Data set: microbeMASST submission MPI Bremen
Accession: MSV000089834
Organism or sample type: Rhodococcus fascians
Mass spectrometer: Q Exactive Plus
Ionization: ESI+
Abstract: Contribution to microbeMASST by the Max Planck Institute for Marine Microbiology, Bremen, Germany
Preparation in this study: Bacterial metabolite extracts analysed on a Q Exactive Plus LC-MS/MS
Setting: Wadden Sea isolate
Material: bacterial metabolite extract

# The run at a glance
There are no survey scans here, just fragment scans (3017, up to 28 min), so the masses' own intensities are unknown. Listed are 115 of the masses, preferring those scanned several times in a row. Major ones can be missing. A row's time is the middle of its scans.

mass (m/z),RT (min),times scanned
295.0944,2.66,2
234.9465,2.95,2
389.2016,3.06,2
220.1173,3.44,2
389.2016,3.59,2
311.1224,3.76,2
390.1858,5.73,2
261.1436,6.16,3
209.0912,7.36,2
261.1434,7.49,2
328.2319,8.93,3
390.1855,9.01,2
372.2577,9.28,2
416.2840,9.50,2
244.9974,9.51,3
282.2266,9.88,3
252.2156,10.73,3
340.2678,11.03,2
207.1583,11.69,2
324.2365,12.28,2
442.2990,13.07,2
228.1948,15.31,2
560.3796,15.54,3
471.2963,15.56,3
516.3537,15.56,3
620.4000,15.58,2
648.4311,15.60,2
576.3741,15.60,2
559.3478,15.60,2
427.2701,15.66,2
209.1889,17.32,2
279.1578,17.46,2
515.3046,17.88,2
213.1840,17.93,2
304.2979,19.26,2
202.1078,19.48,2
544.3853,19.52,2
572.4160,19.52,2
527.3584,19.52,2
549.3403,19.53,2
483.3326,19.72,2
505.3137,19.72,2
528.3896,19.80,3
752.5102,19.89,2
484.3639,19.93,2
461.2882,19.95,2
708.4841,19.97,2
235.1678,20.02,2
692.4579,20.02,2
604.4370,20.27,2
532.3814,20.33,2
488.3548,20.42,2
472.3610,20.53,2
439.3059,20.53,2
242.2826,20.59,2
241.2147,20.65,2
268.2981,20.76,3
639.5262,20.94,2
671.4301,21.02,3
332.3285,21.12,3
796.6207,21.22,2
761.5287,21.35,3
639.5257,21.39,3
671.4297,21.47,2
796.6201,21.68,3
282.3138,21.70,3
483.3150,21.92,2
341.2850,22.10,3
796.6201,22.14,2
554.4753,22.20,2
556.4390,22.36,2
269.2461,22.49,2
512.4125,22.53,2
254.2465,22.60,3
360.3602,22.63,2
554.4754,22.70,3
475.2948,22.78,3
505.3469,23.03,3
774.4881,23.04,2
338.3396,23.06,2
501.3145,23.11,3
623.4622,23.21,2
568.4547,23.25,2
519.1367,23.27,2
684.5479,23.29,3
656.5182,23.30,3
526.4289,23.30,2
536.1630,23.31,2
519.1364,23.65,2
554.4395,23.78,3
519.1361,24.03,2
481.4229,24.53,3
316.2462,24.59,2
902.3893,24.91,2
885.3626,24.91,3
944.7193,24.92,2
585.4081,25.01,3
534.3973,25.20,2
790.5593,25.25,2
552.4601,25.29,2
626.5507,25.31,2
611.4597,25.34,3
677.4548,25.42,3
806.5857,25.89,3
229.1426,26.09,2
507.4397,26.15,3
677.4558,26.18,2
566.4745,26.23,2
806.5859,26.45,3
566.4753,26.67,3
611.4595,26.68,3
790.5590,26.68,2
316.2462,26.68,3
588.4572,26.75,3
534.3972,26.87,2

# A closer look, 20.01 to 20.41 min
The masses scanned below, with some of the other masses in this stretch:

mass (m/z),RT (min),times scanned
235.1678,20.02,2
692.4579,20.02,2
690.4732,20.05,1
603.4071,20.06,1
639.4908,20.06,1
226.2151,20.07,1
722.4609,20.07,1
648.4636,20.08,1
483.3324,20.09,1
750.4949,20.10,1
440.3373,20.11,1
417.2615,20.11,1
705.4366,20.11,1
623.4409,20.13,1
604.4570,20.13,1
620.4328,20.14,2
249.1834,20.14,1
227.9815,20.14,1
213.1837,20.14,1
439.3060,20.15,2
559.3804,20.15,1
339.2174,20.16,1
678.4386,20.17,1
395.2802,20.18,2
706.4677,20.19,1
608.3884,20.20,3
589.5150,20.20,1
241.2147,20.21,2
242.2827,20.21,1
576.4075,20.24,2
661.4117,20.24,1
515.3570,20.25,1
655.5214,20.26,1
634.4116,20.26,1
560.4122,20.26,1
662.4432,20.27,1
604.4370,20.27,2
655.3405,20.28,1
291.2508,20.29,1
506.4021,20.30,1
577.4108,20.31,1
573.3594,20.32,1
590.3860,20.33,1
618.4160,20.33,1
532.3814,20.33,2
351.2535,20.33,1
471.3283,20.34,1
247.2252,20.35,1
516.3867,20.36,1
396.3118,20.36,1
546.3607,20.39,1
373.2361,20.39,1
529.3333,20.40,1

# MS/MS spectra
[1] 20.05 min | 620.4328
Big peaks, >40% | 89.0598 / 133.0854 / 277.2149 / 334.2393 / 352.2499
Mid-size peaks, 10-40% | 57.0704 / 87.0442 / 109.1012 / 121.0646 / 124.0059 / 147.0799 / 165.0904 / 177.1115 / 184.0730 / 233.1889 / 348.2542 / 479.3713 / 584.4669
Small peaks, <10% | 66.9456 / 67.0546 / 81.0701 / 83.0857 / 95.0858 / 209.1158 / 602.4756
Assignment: Best ion formula, uncertain: C32H62NO10+. Confidence 0.81.
Annotated peaks: 57.0704 C4H9+; 81.0701 C6H9+; 87.0442 C4H7O2+; 89.0598 C4H9O2+; 95.0858 C7H11+; 109.1012 C8H13+; 121.0646 C8H9O+; 133.0854 C6H13O3+; 147.0799 C10H11O+; 165.0904 C10H13O2+; 177.1115 C8H17O4+; 233.1889 C16H25O+; 277.2149 C18H29O2+; 479.3713 C29H51O5+

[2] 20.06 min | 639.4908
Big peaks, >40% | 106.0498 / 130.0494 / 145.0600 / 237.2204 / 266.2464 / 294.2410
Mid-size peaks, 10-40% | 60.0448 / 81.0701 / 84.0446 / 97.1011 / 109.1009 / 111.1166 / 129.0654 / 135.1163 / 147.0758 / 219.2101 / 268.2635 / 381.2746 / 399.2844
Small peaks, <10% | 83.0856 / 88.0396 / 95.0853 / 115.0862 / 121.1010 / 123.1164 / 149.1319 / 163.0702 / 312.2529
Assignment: Ion C36H67N2O7+, likely [M+H]+ of C36H66N2O7; structure open. Confidence 0.96.
Annotated peaks: 60.0448 C2H6NO+; 81.0701 C6H9+; 83.0856 C6H11+; 84.0446 C4H6NO+; 88.0396 C3H6NO2+; 95.0853 C7H11+; 97.1011 C7H13+; 106.0498 C3H8NO3+; 109.1009 C8H13+; 111.1166 C8H15+; 115.0862 C5H11N2O+; 121.1010 C9H13+; 129.0654 C5H9N2O2+; 130.0494 C5H8NO3+; 135.1163 C10H15+; 145.0600 C5H9N2O3+; 147.0758 C5H11N2O3+; 149.1319 C11H17+; 163.0702 C5H11N2O4+; 219.2101 C16H27+; 237.2204 C16H29O+; 266.2464 C17H32NO+; 268.2635 C17H34NO+; 294.2410 C18H32NO2+; 312.2529 C18H34NO3+; 381.2746 C21H37N2O4+; 399.2844 C21H39N2O5+

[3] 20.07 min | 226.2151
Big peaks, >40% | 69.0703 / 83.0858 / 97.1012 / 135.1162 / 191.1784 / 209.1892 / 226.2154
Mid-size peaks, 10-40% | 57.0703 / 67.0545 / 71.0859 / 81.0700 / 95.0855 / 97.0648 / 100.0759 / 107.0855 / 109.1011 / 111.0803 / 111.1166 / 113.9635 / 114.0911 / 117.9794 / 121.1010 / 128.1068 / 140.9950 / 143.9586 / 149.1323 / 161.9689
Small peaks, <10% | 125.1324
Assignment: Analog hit: FA 18:1 amide | [M+H]+ | delta -56.0626 | -C4H8. Likely C14H27NO, observed as [M+H]+. Suggests C4H8 fewer (shorter chain). Treat the relationship as a lead only.
Annotated peaks: 57.0703 C4H9+ loss of C10H19NO; 67.0545 C5H7+ loss of C9H21NO; 69.0703 C5H9+ loss of C9H19NO; 71.0859 C5H11+ loss of C9H17NO; 81.0700 C6H9+ loss of C8H19NO; 83.0858 C6H11+ loss of C8H17NO; 95.0855 C7H11+ loss of C7H17NO; 97.0648 C6H9O+ loss of C8H19N; 97.1012 C7H13+ loss of C7H15NO; 100.0759 C5H10NO+ loss of C9H18; 107.0855 C8H11+; 109.1011 C8H13+ loss of C6H15NO; 111.0803 C7H11O+ loss of C7H17N; 111.1166 C8H15+ loss of C6H13NO; 114.0911 C6H12NO+ loss of C8H16; 121.1010 C9H13+; 125.1324 C9H17+ loss of C5H11NO; 128.1068 C7H14NO+ loss of C7H14; 149.1323 C11H17+; 191.1784 C14H23+ loss of H2O + NH3; 209.1892 C14H25O+ loss of NH3; 226.2154 C14H28NO+ precursor

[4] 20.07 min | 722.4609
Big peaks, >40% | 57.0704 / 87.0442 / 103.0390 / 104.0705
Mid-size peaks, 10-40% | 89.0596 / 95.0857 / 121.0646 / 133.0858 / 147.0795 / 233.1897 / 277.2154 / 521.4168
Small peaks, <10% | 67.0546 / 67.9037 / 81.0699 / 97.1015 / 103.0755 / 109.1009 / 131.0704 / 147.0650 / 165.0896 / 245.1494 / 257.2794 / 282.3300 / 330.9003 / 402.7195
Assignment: The ion is C36H68NO13+. Confidence 0.98.
Annotated peaks: 57.0704 C4H9+; 67.0546 C5H7+; 81.0699 C6H9+; 87.0442 C4H7O2+; 89.0596 C4H9O2+; 95.0857 C7H11+; 97.1015 C7H13+; 103.0390 C4H7O3+; 103.0755 C5H11O2+; 109.1009 C8H13+; 121.0646 C8H9O+; 131.0704 C6H11O3+; 133.0858 C6H13O3+; 147.0650 C6H11O4+; 147.0795 C10H11O+; 233.1897 C16H25O+; 277.2154 C18H29O2+

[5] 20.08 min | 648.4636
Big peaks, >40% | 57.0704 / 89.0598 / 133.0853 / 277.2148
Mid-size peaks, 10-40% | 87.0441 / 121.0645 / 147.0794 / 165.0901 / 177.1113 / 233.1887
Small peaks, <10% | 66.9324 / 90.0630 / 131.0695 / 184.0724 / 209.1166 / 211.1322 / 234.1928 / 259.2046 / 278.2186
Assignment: Ion C34H66NO10+, likely [M+NH4]+ of C34H62O10; structure open. Confidence 0.96.
Annotated peaks: 57.0704 C4H9+; 87.0441 C4H7O2+; 121.0645 C8H9O+; 131.0695 C6H11O3+; 147.0794 C10H11O+; 165.0901 C10H13O2+; 209.1166 C12H17O3+; 233.1887 C16H25O+; 277.2148 C18H29O2+
Ranked candidates for C34H62O10 [M+NH4]+: CCOCCOCCOCCOCCOCCOCCOCCOCCOCCOc1ccc(C(C)(C)CC(C)(C)C)cc1 (in silico), p=0.19; none of these, p=0.81

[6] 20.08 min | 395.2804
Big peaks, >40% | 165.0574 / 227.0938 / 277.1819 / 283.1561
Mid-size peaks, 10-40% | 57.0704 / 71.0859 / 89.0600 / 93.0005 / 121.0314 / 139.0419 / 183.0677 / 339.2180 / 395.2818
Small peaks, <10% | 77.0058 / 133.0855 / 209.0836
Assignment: Formula candidates: C20H43O5S+, score 0.18. Small ions: 89.0600 C4H9O2+, 71.0859 C5H11+, 57.0704 C4H9+. Possible markers: 89.0600 (polyethylene glycol unit).

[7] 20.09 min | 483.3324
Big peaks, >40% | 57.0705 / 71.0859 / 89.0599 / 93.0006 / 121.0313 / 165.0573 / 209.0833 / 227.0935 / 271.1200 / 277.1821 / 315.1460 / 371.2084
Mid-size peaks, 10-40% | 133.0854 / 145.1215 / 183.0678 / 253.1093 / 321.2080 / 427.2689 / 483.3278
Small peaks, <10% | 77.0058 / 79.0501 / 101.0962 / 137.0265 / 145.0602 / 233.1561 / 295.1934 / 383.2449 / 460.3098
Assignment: Small ions: 145.0602 C5H9N2O3+, 101.0962 C6H13O+, 89.0599 C4H9O2+, 71.0859 C5H11+, 57.0705 C4H9+. Possible markers: 89.0599 (polyethylene glycol unit).

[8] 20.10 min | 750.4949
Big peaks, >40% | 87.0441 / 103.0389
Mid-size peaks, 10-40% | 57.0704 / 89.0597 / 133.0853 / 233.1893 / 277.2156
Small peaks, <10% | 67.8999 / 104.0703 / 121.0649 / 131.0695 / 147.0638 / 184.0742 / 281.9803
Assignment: Ion C38H72NO13+, likely [M+NH4]+ of C38H68O13; structure open. Confidence 0.99.
Annotated peaks: 57.0704 C4H9+; 87.0441 C4H7O2+; 89.0597 C4H9O2+; 103.0389 C4H7O3+; 121.0649 C8H9O+; 131.0695 C6H11O3+; 133.0853 C6H13O3+; 233.1893 C16H25O+; 277.2156 C18H29O2+

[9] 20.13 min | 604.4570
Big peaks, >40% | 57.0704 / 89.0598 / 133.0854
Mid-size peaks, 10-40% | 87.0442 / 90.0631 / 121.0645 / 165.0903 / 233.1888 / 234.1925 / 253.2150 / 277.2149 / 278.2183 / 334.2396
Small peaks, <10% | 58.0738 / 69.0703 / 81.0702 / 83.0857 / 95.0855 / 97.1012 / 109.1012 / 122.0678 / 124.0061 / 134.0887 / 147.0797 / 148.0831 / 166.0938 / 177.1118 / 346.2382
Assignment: Ion C33H66NO6S+, likely [M+H]+ of C33H65NO6S; structure open. A better scan would help confirm this. Confidence 0.83.
Annotated peaks: 57.0704 C4H9+; 69.0703 C5H9+; 81.0702 C6H9+; 83.0857 C6H11+; 87.0442 C4H7O2+; 95.0855 C7H11+; 97.1012 C7H13+; 121.0645 C8H9O+; 124.0061 C2H6NO3S+; 147.0797 C10H11O+; 165.0903 C10H13O2+; 233.1888 C16H25O+; 253.2150 C16H29O2+; 277.2149 C18H29O2+; 334.2396 C17H36NO3S+
Ranked candidates for C33H65NO6S [M+H]+: CC(C)CCCCCCCCCC=CC(O)C(CS(=O)(=O)O)NC(=O)C(O)CCCCCCCCCCCC(C)C (in silico), p=0.17; CCCCCCCCCCCCC=CC(O)C(CS(=O)(=O)O)NC(=O)C(O)CCCCCCCCCCCCCC, p=0.06; none of these, p=0.77

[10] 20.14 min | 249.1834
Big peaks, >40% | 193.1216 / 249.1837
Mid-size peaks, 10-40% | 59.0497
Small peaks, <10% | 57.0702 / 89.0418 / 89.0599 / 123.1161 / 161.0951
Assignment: Tentatively 3',5'-Bis(tert-butyl)-4'-hydroxyacetophenone, CC(=O)c1cc(C(C)(C)C)c(O)c(C(C)(C)C)c1 (C16H24O2, [M+H]+). Confidence 0.57.
Annotated peaks: 57.0702 C4H9+ loss of C12H16O2; 59.0497 C3H7O+ loss of C13H18O; 161.0951 C11H13O+ loss of C5H12O; 193.1216 C12H17O2+ loss of C4H8; 249.1837 C16H25O2+ precursor
Ranked candidates for C16H24O2 [M+H]+: 3',5'-Bis(tert-butyl)-4'-hydroxyacetophenone, CC(=O)c1cc(C(C)(C)C)c(O)c(C(C)(C)C)c1, p=0.57; 4-tert-butyl-2,2,6,7-tetramethyl-3H-1-benzofuran-5-ol, Cc1c(C)c2c(c(C(C)(C)C)c1O)CC(C)(C)O2, p=0.09; none of these, p=0.34

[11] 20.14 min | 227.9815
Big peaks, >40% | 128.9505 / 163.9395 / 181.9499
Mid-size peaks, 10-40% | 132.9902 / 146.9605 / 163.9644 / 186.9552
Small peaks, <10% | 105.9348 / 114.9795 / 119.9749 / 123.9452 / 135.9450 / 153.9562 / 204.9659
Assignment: Reads as inorganic or metal-containing ion. Confidence 0.80.

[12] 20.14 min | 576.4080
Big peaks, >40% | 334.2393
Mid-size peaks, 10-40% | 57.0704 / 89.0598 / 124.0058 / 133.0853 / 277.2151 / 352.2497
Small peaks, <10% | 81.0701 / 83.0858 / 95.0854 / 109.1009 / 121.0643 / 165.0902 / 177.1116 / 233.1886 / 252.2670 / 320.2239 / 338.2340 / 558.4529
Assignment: The ion is C30H58NO9+. A better scan would help confirm this. Much of the strong signal is not assigned to this ion.

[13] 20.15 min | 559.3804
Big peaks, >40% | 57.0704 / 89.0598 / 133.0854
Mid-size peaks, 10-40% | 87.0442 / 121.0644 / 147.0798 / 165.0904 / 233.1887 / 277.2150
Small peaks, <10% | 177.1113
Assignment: Likely Anapoe-X-114, CC(C)(C)CC(C)(C)c1ccc(OCCOCCOCCOCCOCCOCCOCCOCCO)cc1 (C30H54O9, [M+H]+). Confidence 0.70.
Annotated peaks: 57.0704 C4H9+ (piece *C(C)(C)C); 87.0442 C4H7O2+; 89.0598 C4H9O2+ (piece *CCOCCO); 121.0644 C8H9O+; 133.0854 C6H13O3+ (piece *CCOCCOCCO); 147.0798 C10H11O+; 165.0904 C10H13O2+; 177.1113 C8H17O4+ (piece *CCOCCOCCOCCO); 233.1887 C16H25O+ (piece *CCOc1ccc(C(C)(C)CC(C)(C)C)cc1); 277.2150 C18H29O2+ (piece *CCOCCOc1ccc(C(C)(C)CC(C)(C)C)cc1)
Ranked candidates for C30H54O9 [M+H]+: Anapoe-X-114, CC(C)(C)CC(C)(C)c1ccc(OCCOCCOCCOCCOCCOCCOCCOCCO)cc1, p=0.70; none of these, p=0.30

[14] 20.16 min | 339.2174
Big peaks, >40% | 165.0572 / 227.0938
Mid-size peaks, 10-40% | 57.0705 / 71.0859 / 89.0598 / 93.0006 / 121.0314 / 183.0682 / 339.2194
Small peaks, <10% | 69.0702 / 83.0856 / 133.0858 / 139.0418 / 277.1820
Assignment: Ion C16H35O5S+, likely [M+H]+ of C16H34O5S; structure open. Confidence 0.72.
Annotated peaks: 57.0705 C4H9+; 71.0859 C5H11+; 89.0598 C4H9O2+; 93.0006 C2H5O2S+; 121.0314 C4H9O2S+; 139.0418 C4H11O3S+; 165.0572 C6H13O3S+ loss of C10H22O2; 183.0682 C6H15O4S+ loss of C10H20O; 227.0938 C8H19O5S+ loss of C8H16; 277.1820 C14H29O3S+ loss of C2H6O2; 339.2194 C16H35O5S+ precursor

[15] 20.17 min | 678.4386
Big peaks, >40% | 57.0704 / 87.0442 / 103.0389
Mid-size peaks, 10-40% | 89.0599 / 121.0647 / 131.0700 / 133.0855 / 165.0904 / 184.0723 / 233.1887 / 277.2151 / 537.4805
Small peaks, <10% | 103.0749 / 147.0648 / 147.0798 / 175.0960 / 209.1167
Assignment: Ion C34H64NO12+, likely [M+NH4]+ of C34H60O12; structure open. Confidence 0.97.
Annotated peaks: 57.0704 C4H9+; 87.0442 C4H7O2+; 89.0599 C4H9O2+; 103.0389 C4H7O3+; 121.0647 C8H9O+; 131.0700 C6H11O3+; 133.0855 C6H13O3+; 147.0648 C6H11O4+; 147.0798 C10H11O+; 165.0904 C10H13O2+; 175.0960 C8H15O4+; 233.1887 C16H25O+; 277.2151 C18H29O2+
Ranked candidates for C34H60O12 [M+NH4]+: CC(C)(C)CC(C)(C)c1ccc(OCCOCCOCCOCCOCCOCCOCCOCCOCCOCC(=O)O)cc1 (in silico), p=0.13; CCCCCCCCc1ccc(OCCOCCOCCOCCOCCOCCOCCOCCOCCOCC(=O)O)cc1, p=0.09; none of these, p=0.78

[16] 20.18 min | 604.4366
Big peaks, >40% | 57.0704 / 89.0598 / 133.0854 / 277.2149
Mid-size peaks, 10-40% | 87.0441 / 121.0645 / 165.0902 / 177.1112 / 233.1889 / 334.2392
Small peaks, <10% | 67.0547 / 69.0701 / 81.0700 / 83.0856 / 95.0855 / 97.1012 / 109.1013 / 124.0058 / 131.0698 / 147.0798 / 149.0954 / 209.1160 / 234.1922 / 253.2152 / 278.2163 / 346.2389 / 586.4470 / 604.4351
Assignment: Ion C32H62NO9+, likely [M+NH4]+ of C32H58O9; structure open. Confidence 0.94.
Annotated peaks: 57.0704 C4H9+; 67.0547 C5H7+; 69.0701 C5H9+; 81.0700 C6H9+; 83.0856 C6H11+; 87.0441 C4H7O2+; 95.0855 C7H11+; 97.1012 C7H13+; 109.1013 C8H13+; 121.0645 C8H9O+; 131.0698 C6H11O3+; 147.0798 C10H11O+; 165.0902 C10H13O2+; 209.1160 C12H17O3+; 233.1889 C16H25O+; 253.2152 C16H29O2+; 277.2149 C18H29O2+; 604.4351 C32H62NO9+ precursor
Ranked candidates for C32H58O9 [M+NH4]+: CCOCCOCCOCCOCCOCCOCCOCCOCCOc1ccc(C(C)(C)CC(C)(C)C)cc1 (in silico), p=0.18; none of these, p=0.82

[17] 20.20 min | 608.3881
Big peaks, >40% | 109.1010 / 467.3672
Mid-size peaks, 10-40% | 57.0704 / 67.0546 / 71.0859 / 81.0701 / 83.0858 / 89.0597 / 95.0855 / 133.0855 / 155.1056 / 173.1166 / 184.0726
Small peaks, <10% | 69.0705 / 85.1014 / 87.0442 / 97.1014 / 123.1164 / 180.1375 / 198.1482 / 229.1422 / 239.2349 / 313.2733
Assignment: The ion is C30H59NO9P+. Confidence 0.99.
Annotated peaks: 57.0704 C4H9+; 67.0546 C5H7+; 71.0859 C5H11+; 81.0701 C6H9+; 83.0858 C6H11+; 85.1014 C6H13+; 87.0442 C4H7O2+; 89.0597 C4H9O2+; 95.0855 C7H11+; 97.1014 C7H13+; 109.1010 C8H13+; 133.0855 C6H13O3+; 155.1056 C9H15O2+; 173.1166 C9H17O3+; 184.0726 C5H15NO4P+; 198.1482 C11H20NO2+; 313.2733 C19H37O3+

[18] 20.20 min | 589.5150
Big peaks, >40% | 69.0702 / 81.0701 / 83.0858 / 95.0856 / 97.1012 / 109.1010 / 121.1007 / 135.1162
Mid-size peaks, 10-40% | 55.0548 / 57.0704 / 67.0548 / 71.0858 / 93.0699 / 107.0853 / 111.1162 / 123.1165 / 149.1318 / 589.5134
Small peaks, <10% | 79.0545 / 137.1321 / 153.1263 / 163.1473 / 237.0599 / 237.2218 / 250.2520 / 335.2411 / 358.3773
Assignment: Ion C38H69O4+, likely [M+H-H2O]+ of C38H70O5; structure open. Confidence 0.88.
Annotated peaks: 55.0548 C4H7+; 57.0704 C4H9+; 67.0548 C5H7+; 69.0702 C5H9+; 71.0858 C5H11+; 79.0545 C6H7+; 81.0701 C6H9+; 83.0858 C6H11+; 93.0699 C7H9+; 95.0856 C7H11+; 97.1012 C7H13+; 107.0853 C8H11+; 109.1010 C8H13+; 111.1162 C8H15+; 121.1007 C9H13+; 135.1162 C10H15+; 137.1321 C10H17+; 149.1318 C11H17+; 153.1263 C10H17O+; 163.1473 C12H19+; 237.2218 C16H29O+; 589.5134 C38H69O4+ precursor

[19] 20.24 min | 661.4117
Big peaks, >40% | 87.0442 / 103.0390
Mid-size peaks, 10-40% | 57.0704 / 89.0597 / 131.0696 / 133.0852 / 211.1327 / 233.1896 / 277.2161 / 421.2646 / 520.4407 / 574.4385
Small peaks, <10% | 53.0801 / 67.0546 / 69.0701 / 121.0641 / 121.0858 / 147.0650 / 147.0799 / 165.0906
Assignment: Comes out with scan 15, and the two masses fit one molecule, C34H60O12, as [M+NH4]+ there and [M+H]+ here. The ion is then C34H61O12+.
Annotated peaks: 57.0704 C4H9+; 67.0546 C5H7+; 69.0701 C5H9+; 87.0442 C4H7O2+; 89.0597 C4H9O2+; 103.0390 C4H7O3+; 121.0641 C8H9O+; 121.0858 C5H13O3+; 131.0696 C6H11O3+; 133.0852 C6H13O3+; 147.0650 C6H11O4+; 165.0906 C10H13O2+; 211.1327 C12H19O3+; 233.1896 C16H25O+; 277.2161 C18H29O2+
Ranked candidates for C34H60O12 [M+H]+: CC(C)(C)CC(C)(C)c1ccc(OCCOCCOCCOCCOCCOCCOCCOCCOCCOCC(=O)O)cc1 (in silico), p=0.16; CCCCCCCCc1ccc(OCCOCCOCCOCCOCCOCCOCCOCCOCCOCC(=O)O)cc1, p=0.15; none of these, p=0.69

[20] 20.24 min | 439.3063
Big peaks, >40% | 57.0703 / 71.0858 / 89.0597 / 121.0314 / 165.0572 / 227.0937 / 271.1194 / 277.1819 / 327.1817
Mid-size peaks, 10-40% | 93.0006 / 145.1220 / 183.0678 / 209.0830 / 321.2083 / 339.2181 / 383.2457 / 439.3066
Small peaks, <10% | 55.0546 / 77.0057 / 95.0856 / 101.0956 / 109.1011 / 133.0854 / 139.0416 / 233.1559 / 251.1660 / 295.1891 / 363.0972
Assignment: Formula candidates: C22H47O6S+, score 0.13. Precursor loses C4H8 to 383.2457. Small ions: 145.1220 C8H17O2+, 109.1011 C8H13+, 89.0597 C4H9O2+, 71.0858 C5H11+, 57.0703 C4H9+. Possible markers: 89.0597 (polyethylene glycol unit).

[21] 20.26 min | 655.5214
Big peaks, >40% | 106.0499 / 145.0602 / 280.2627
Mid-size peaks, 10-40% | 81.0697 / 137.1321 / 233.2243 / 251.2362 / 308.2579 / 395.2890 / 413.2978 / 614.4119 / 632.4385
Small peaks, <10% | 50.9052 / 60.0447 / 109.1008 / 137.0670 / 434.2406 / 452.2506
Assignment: [M+H]+ of C37H70N2O7; a weak lead is CC(C)CCCCCCCCCCCC(=O)OC(CCCCCCCCCCCC(C)C)CC(=O)NCC(=O)NC(CO)C(=O)O or something close to it. Confidence 0.52.
Annotated peaks: 60.0447 C2H6NO+; 81.0697 C6H9+; 106.0499 C3H8NO3+; 109.1008 C8H13+; 137.1321 C10H17+; 145.0602 C5H9N2O3+; 251.2362 C17H31O+; 280.2627 C18H34NO+; 308.2579 C19H34NO2+; 395.2890 C22H39N2O4+
Ranked candidates for C37H70N2O7 [M+H]+: CC(C)CCCCCCCCCCCC(=O)OC(CCCCCCCCCCCC(C)C)CC(=O)NCC(=O)NC(CO)C(=O)O, p=0.34; NAGlySer 15:0/17:0, CCCCCCCCCCCCCCC(=O)OC(CCCCCCCC)CCCCCCCC(=O)NCC(=O)NC(CO)C(=O)O, p=0.12; none of these, p=0.54

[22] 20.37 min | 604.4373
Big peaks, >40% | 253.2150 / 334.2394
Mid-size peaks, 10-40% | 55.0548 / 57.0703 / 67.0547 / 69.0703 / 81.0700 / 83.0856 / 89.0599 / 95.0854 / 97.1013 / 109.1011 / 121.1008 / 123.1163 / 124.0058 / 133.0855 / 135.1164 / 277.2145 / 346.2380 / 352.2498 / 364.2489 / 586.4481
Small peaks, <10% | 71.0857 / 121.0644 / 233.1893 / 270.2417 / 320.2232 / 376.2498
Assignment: Ion C32H62NO9+, likely [M+NH4]+ of C32H58O9; structure open. A better scan would help confirm this. Confidence 0.82.
Annotated peaks: 55.0548 C4H7+; 57.0703 C4H9+; 67.0547 C5H7+; 69.0703 C5H9+; 71.0857 C5H11+; 81.0700 C6H9+; 83.0856 C6H11+; 95.0854 C7H11+; 97.1013 C7H13+; 109.1011 C8H13+; 121.0644 C8H9O+; 121.1008 C9H13+; 135.1164 C10H15+; 233.1893 C16H25O+; 253.2150 C16H29O2+; 270.2417 C16H32NO2+
Ranked candidates for C32H58O9 [M+NH4]+: CCOCCOCCOCCOCCOCCOCCOCCOCCOc1ccc(C(C)(C)CC(C)(C)C)cc1 (in silico), p=0.14; none of these, p=0.86

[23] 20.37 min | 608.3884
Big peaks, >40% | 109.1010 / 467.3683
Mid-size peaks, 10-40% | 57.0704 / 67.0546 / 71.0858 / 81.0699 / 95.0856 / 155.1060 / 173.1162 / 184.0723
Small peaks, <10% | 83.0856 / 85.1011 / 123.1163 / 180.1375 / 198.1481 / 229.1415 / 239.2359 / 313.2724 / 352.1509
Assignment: The ion is C30H59NO9P+. Confidence 0.99. Likely class: Glycerophospholipids.
Annotated peaks: 57.0704 C4H9+; 67.0546 C5H7+; 71.0858 C5H11+; 81.0699 C6H9+; 83.0856 C6H11+; 85.1011 C6H13+; 95.0856 C7H11+; 109.1010 C8H13+; 155.1060 C9H15O2+; 173.1162 C9H17O3+; 184.0723 C5H15NO4P+; 198.1481 C11H20NO2+; 239.2359 C16H31O+; 313.2724 C19H37O3+; 352.1509 C14H27NO7P+

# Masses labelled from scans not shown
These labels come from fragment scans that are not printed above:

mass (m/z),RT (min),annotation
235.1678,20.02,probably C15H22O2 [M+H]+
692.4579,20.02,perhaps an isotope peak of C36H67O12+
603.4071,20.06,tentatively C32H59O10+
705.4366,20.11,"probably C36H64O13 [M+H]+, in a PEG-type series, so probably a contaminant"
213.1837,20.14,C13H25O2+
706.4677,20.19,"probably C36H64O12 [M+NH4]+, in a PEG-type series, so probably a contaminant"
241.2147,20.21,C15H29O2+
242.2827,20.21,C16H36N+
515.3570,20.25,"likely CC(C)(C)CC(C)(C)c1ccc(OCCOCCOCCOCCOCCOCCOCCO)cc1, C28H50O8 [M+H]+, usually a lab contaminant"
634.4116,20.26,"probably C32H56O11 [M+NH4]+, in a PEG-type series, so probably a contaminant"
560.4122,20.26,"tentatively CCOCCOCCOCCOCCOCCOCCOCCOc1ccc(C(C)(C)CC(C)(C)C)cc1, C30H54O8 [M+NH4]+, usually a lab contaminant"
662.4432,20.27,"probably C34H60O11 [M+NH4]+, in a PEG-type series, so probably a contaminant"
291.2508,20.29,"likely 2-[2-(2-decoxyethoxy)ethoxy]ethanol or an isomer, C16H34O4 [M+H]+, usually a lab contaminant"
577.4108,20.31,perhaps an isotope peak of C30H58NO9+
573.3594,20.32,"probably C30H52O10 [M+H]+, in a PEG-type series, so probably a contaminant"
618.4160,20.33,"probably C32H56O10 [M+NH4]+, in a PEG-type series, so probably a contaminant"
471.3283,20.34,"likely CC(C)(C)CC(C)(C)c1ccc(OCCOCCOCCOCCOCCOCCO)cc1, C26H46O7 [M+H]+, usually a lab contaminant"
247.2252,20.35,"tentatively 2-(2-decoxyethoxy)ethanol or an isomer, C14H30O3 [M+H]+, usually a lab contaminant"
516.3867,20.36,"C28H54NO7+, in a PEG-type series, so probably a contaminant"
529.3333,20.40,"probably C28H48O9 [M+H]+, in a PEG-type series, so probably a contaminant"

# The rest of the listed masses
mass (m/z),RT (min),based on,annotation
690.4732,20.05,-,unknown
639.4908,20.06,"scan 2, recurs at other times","probably C36H66N2O7 [M+H]+ (perhaps background, or a peak's tail)"
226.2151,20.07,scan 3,probably C14H27NO [M+H]+
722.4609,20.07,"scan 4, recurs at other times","C36H68NO13+ (perhaps background, or a peak's tail)"
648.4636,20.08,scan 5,"probably C34H62O10 [M+NH4]+, in a PEG-type series, so probably a contaminant"
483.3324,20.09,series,"likely an ethoxylated polymer, in a series 44.026 Da apart in neutral mass"
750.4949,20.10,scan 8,"probably C38H68O13 [M+NH4]+, in a PEG-type series, so probably a contaminant"
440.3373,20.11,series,"likely an ethoxylated polymer, in a series 44.026 Da apart in neutral mass"
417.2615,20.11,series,"likely an ethoxylated polymer, in a series 44.026 Da apart in neutral mass"
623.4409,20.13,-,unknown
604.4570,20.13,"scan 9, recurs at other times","probably C33H65NO6S [M+H]+ (perhaps background, or a peak's tail)"
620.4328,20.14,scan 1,"tentatively C32H62NO10+, in a PEG-type series, so probably a contaminant"
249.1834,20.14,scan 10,"tentatively 3',5'-Bis(tert-butyl)-4'-hydroxyacetophenone, C16H24O2 [M+H]+, usually a lab contaminant"
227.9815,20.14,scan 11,probably an inorganic or metal-containing ion
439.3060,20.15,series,"likely an ethoxylated polymer, in a series 44.026 Da apart in neutral mass"
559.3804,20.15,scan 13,"likely Anapoe-X-114, C30H54O9 [M+H]+, usually a lab contaminant"
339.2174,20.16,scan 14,probably C16H34O5S [M+H]+
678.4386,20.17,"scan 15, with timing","probably [M+NH4]+ of the molecule that gives 661.4117 (C34H60O12), in a PEG-type series, so probably a contaminant"
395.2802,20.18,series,"likely an ethoxylated polymer, in a series 44.026 Da apart in neutral mass"
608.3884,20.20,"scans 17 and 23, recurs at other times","C30H59NO9P+ (perhaps background, or a peak's tail)"
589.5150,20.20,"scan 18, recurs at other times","probably C38H70O5 [M+H-H2O]+ (perhaps background, or a peak's tail)"
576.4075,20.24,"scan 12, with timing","probably [M+NH4]+ of the molecule that gives 559.3804 (likely Anapoe-X-114), usually a lab contaminant"
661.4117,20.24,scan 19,"probably C34H60O12 [M+H]+, in a PEG-type series, so probably a contaminant"
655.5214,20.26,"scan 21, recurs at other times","tentatively CC(C)CCCCCCCCCCCC(=O)OC(CCCCCCCCCCCC(C)C)CC(=O)NCC(=O)NC(CO)C(=O)O or an isomer, C37H70N2O7 [M+H]+ (perhaps background, or a peak's tail)"
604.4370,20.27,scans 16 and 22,"probably C32H58O9 [M+NH4]+, in a PEG-type series, so probably a contaminant"
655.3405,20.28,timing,"probably [M+K]+ of the molecule that gives 634.4116 (C32H56O11), in a PEG-type series, so probably a contaminant"
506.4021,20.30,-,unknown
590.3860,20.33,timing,"probably [M+NH4]+ of the molecule that gives 573.3594 (C30H52O10), in a PEG-type series, so probably a contaminant"
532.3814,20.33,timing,"probably [M+NH4]+ of the molecule that gives 515.3570 (C28H50O8), usually a lab contaminant"
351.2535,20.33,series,"likely an ethoxylated polymer, in a series 44.026 Da apart in neutral mass"
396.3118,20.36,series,"likely an ethoxylated polymer, in a series 44.026 Da apart in neutral mass"
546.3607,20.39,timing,"probably [M+NH4]+ of the molecule that gives 529.3333 (C28H48O9), in a PEG-type series, so probably a contaminant"
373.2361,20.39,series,"likely an ethoxylated polymer, in a series 44.026 Da apart in neutral mass"

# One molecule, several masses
- At 20.15 min, 2 masses probably come from one molecule, likely Anapoe-X-114 (C30H54O9), usually a lab contaminant: 559.3804 [M+H]+ and 576.4075 [M+NH4]+.
- At 20.24 min, 2 masses probably come from one molecule, C34H60O12, in a PEG-type series, so probably a contaminant: 661.4117 [M+H]+ and 678.4386 [M+NH4]+.
- At 20.25 min, 2 masses probably come from one molecule, likely CC(C)(C)CC(C)(C)c1ccc(OCCOCCOCCOCCOCCOCCOCCO)cc1 (C28H50O8), usually a lab contaminant: 515.3570 [M+H]+ and 532.3814 [M+NH4]+.
- At 20.26 min, 2 masses probably come from one molecule, C32H56O11, in a PEG-type series, so probably a contaminant: 634.4116 [M+NH4]+ and 655.3405 [M+K]+.
- At 20.32 min, 2 masses probably come from one molecule, C30H52O10, in a PEG-type series, so probably a contaminant: 573.3594 [M+H]+ and 590.3860 [M+NH4]+.
- At 20.40 min, 2 masses probably come from one molecule, C28H48O9, in a PEG-type series, so probably a contaminant: 529.3333 [M+H]+ and 546.3607 [M+NH4]+.